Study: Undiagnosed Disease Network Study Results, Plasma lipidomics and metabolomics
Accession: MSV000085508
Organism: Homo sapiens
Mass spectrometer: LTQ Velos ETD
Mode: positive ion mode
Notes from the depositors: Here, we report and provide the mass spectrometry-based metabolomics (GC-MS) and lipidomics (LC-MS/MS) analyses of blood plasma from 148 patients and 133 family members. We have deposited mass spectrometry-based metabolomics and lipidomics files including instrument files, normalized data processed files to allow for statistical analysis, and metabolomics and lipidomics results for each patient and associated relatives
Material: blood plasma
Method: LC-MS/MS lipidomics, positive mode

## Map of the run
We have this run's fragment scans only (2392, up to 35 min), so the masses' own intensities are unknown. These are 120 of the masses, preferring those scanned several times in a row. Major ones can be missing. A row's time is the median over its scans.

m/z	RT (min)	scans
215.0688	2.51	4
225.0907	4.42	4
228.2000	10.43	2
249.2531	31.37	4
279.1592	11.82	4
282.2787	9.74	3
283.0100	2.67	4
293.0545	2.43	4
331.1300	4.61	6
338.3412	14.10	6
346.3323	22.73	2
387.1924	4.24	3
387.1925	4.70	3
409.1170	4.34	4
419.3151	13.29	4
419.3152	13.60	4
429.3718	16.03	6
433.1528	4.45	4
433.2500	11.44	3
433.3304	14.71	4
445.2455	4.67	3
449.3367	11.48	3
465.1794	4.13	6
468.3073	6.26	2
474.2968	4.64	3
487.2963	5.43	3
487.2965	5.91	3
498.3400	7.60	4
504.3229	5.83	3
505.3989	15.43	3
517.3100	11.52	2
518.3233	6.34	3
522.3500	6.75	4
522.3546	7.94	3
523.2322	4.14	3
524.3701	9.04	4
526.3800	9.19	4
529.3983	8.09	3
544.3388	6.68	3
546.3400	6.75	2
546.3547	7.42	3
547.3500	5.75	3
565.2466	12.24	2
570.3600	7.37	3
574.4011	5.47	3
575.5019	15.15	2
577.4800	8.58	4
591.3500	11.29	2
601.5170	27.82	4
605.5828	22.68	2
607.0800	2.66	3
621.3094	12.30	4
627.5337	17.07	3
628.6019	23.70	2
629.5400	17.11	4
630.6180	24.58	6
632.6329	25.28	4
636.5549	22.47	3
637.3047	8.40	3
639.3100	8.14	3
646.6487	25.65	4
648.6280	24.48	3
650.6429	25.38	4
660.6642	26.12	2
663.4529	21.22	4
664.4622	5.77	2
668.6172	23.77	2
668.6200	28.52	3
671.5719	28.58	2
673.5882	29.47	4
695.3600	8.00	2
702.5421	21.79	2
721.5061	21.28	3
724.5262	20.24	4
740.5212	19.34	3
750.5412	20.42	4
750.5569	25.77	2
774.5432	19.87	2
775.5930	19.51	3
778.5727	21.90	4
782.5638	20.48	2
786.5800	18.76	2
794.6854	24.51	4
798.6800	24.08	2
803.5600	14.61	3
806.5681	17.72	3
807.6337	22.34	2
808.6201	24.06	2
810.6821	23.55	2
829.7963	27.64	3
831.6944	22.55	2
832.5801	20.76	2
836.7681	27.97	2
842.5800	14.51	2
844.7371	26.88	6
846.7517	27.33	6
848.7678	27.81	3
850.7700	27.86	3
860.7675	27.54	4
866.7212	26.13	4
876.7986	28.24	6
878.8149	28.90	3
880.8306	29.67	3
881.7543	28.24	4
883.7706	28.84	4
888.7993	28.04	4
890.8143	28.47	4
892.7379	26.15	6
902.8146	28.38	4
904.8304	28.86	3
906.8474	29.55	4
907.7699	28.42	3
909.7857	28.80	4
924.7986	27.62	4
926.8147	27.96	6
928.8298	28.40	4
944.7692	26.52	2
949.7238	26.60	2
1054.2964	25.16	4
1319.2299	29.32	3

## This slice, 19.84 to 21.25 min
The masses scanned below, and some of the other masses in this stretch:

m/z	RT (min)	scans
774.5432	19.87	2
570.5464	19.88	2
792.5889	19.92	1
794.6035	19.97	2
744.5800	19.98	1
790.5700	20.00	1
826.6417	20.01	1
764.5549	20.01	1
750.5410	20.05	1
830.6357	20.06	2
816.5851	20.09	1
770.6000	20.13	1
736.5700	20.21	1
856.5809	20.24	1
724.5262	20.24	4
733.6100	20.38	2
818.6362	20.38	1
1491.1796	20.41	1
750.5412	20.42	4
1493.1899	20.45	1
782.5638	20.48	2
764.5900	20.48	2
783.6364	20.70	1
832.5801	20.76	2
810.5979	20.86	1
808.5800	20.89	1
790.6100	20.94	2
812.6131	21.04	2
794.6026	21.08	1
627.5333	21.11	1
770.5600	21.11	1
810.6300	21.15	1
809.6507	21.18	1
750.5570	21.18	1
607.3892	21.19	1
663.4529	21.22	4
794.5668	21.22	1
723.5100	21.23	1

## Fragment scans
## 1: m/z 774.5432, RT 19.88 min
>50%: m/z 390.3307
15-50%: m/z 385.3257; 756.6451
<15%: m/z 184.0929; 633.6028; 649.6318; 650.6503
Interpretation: Best ion formula, uncertain: C45H77NO7P+. This scan alone may not settle the call.

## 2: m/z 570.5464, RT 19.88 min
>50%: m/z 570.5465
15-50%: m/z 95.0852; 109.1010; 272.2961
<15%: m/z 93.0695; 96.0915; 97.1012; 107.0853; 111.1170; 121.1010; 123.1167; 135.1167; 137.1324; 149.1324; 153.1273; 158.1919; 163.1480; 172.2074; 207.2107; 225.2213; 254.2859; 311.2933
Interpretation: Best ion formula, uncertain: C35H72NO4+. This scan alone may not settle the call. (p = 0.67).
Assigned peaks: 570.5465 precursor | 311.2933 C20H39O2+ | 225.2213 C15H29O+ | 207.2107 C15H27+ | 163.1480 C12H19+ | 153.1273 C10H17O+ | 149.1324 C11H17+ | 137.1324 C10H17+ | 135.1167 C10H15+ | 123.1167 C9H15+ | 121.1010 C9H13+ | 111.1170 C8H15+ | 109.1010 C8H13+ | 107.0853 C8H11+ | 97.1012 C7H13+ | 95.0852 C7H11+ | 93.0695 C7H9+

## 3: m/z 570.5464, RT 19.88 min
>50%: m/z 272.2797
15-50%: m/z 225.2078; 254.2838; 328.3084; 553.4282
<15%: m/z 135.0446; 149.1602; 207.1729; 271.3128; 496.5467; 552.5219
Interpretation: Best ion formula, uncertain: C35H72NO4+. This scan alone may not settle the call.

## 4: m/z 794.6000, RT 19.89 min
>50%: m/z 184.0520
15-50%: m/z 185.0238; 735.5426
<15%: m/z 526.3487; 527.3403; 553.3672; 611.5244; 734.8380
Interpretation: A weak lead: PC 38:3, C46H86NO8P, [M+H-H2O]+. This scan alone may not settle the call. (p = 0.67)

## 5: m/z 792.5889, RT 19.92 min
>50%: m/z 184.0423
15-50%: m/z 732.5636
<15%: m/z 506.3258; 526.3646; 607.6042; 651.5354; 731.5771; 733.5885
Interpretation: Best ion formula, uncertain: C46H83NO7P+. This scan alone may not settle the call.

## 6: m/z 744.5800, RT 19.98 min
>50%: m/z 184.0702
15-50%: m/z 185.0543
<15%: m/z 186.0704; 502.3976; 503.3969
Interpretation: Best ion formula, uncertain: C42H81NO7P+. The selected precursor is its M+2 isotope peak.

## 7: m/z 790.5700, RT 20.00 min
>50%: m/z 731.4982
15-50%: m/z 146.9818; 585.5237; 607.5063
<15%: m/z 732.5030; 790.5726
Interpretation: Likely formula C44H82NO7P ([M+Na]+, ion C44H82NNaO7P+). (p = 0.77). Likely class: Glycerophospholipids.
Assigned peaks: 790.5726 precursor | 731.4982 C41H73NaO7P+ loss of C3H9N | 146.9818 C2H5NaO4P+

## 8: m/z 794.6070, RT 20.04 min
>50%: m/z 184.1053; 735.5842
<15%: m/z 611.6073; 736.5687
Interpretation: Composition C46H85NO7P+; not identified further. This scan alone may not settle the call. Much of the strong signal is not assigned to this ion.

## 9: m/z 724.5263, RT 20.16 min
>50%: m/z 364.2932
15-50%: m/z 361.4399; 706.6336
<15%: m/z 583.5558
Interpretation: Best ion formula, uncertain: C41H75NO7P+. This scan alone may not settle the call. Much of the strong signal is not assigned to this ion.

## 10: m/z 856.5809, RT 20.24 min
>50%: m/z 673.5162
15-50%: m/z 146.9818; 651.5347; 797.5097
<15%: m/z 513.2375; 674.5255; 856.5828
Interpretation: A weak lead: PC 40:6, C48H84NO8P, [M+Na]+. (p = 0.61).
Assigned peaks: 856.5828 precursor | 797.5097 C45H75NaO8P+ loss of C3H9N | 146.9818 C2H5NaO4P+

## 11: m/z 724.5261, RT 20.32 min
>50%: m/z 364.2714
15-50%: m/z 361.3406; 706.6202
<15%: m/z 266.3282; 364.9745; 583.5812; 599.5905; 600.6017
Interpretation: Best ion formula, uncertain: C41H75NO7P+. This scan alone may not settle the call.

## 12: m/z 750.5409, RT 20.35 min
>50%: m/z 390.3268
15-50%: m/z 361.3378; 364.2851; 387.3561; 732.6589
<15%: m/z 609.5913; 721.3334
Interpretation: Best ion formula, uncertain: C43H77NO7P+. This scan alone may not settle the call. (p = 0.77).
Assigned peaks: 364.2851 C22H38NO3+

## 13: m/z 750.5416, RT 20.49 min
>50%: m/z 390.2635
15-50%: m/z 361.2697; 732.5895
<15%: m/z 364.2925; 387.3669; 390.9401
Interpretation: Composition C43H77NO7P+; not identified further. (p = 0.97). Likely class: Glycerophospholipids. This scan alone may not settle the call.
Assigned peaks: 390.2635 C23H36NO4+

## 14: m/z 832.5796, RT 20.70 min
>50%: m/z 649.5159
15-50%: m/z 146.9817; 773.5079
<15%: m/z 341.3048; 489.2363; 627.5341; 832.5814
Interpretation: A weak lead: PC 38:4, C46H84NO8P, [M+Na]+. (p = 0.50).
Assigned peaks: 832.5814 precursor | 773.5079 C43H75NaO8P+ loss of C3H9N | 489.2363 C25H39NaO6P+ | 341.3048 C21H41O3+ | 146.9817 C2H5NaO4P+

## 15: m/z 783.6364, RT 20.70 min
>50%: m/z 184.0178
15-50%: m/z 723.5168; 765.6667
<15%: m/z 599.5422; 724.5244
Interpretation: Likely formula C45H87N2O6P ([M+H]+, ion C45H88N2O6P+). This scan alone may not settle the call. (p = 0.75)

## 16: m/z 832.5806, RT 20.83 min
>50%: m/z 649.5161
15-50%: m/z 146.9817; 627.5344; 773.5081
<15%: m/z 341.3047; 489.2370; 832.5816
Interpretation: A weak lead: PC 38:4, C46H84NO8P, [M+Na]+. (p = 0.50).
Assigned peaks: 832.5816 precursor | 773.5081 C43H75NaO8P+ loss of C3H9N | 489.2370 C25H39NaO6P+ | 341.3047 C21H41O3+ | 146.9817 C2H5NaO4P+

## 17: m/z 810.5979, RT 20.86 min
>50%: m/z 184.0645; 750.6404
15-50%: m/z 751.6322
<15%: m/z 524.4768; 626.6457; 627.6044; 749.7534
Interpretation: Best ion formula, uncertain: C46H85NO8P+. (p = 0.72)

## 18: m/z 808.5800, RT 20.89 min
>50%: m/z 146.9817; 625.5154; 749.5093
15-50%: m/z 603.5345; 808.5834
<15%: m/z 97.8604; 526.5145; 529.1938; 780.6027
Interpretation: Best ion formula, uncertain: C44H84NNaO8P+. (p = 0.64).
Assigned peaks: 808.5834 precursor | 749.5093 C41H75NaO8P+ loss of C3H9N | 146.9817 C2H5NaO4P+

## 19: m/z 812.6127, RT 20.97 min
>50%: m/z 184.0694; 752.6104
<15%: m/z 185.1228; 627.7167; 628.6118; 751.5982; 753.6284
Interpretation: Best ion formula, uncertain: C46H87NO8P+.

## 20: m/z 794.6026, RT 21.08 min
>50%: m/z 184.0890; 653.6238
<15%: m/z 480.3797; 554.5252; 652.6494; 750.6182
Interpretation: Best ion formula, uncertain: C46H85NO7P+. This scan alone may not settle the call. (p = 0.66).
Assigned peaks: 653.6238 C45H81O2+

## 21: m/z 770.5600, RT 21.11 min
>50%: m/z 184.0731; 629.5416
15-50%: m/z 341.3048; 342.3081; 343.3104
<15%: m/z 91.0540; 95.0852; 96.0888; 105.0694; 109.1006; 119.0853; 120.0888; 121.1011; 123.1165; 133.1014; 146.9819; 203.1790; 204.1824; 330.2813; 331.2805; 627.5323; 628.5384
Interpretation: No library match. Formula: undetermined. Neutral losses: C2H8NO4P to 629.5416. Low-mass fragments fit 133.1014 C10H13+, 119.0853 C9H11+, 109.1006 C8H13+, 105.0694 C8H9+, 95.0852 C7H11+, 91.0540 C7H7+.

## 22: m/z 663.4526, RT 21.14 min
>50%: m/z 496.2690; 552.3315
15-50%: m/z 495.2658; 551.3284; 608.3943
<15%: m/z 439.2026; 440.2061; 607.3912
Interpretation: Likely Tris(2,4-di-tert-butylphenyl)phosphate, CC(C)(C)c1ccc(OP(=O)(Oc2ccc(C(C)(C)C)cc2C(C)(C)C)Oc2ccc(C(C)(C)C)cc2C(C)(C)C)c(C(C)(C)C)c1 (C42H63O4P, [M+H]+).

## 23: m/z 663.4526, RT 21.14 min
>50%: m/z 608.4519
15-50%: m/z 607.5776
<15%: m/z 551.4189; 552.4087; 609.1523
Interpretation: Composition C42H64O4P+; not identified further. This scan alone may not settle the call. Much of the strong signal is not assigned to this ion.

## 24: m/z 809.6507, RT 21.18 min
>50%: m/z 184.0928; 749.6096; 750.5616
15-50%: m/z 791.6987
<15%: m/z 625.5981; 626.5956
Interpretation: Best ion formula, uncertain: C47H90N2O6P+. This scan alone may not settle the call.

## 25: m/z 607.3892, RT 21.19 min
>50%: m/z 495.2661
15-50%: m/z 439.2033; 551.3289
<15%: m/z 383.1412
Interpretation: Likely formula C38H55O4P ([M+H]+, ion C38H56O4P+). (p = 0.88). Likely class: Organic phosphoric acids and derivatives.
Structure candidates for C38H55O4P [M+H]+, most likely first: CC(C)(C)c1ccc(OP(=O)(Oc2ccc(C(C)(C)C)cc2C(C)(C)C)Oc2ccc(C(C)(C)C)cc2C(C)(C)C)cc1 (in silico) (16%) | (2-tert-butylphenyl) bis(2,4-ditert-butylphenyl) phosphate, CC(C)(C)c1ccc(OP(=O)(Oc2ccccc2C(C)(C)C)Oc2ccc(C(C)(C)C)cc2C(C)(C)C)c(C(C)(C)C)c1 (4%) | none of these (80%)
Assigned peaks: 551.3289 C34H48O4P+ loss of C4H8 | 495.2661 C30H40O4P+ | 439.2033 C26H32O4P+

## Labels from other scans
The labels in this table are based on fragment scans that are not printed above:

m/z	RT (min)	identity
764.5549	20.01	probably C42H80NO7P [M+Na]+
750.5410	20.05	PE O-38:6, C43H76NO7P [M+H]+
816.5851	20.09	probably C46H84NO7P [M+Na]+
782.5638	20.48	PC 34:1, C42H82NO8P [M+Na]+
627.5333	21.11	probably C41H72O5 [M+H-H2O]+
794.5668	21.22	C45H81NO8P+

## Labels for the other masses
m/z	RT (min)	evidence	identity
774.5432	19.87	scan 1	tentatively C45H77NO7P+
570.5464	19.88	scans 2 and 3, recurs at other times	tentatively C35H72NO4+ (perhaps background, or a peak's tail)
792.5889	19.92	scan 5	tentatively C46H83NO7P+
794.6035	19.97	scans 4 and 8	tentatively PC 38:3, C46H86NO8P [M+H-H2O]+
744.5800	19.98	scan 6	perhaps an isotope peak of C42H81NO7P+
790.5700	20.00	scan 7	probably C44H82NO7P [M+Na]+
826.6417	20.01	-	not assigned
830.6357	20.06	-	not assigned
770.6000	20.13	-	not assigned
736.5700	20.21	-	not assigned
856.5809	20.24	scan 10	tentatively PC 40:6, C48H84NO8P [M+Na]+
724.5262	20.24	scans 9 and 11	tentatively C41H75NO7P+ (the spectrum may be mixed)
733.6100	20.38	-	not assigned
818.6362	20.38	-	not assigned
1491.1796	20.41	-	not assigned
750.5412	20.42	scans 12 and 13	tentatively C43H77NO7P+
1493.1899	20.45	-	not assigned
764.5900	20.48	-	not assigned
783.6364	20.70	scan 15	probably C45H87N2O6P [M+H]+
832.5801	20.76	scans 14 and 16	tentatively PC 38:4, C46H84NO8P [M+Na]+
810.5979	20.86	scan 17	tentatively C46H85NO8P+
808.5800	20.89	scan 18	tentatively C44H84NNaO8P+
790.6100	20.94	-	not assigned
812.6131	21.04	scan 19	tentatively C46H87NO8P+
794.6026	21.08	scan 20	tentatively C46H85NO7P+
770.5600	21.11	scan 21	not assigned
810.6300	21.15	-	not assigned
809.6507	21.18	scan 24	tentatively C47H90N2O6P+
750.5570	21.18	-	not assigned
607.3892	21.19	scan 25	probably C38H55O4P [M+H]+
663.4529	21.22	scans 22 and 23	likely Tris(2,4-di-tert-butylphenyl)phosphate, C42H63O4P [M+H]+, usually a lab contaminant
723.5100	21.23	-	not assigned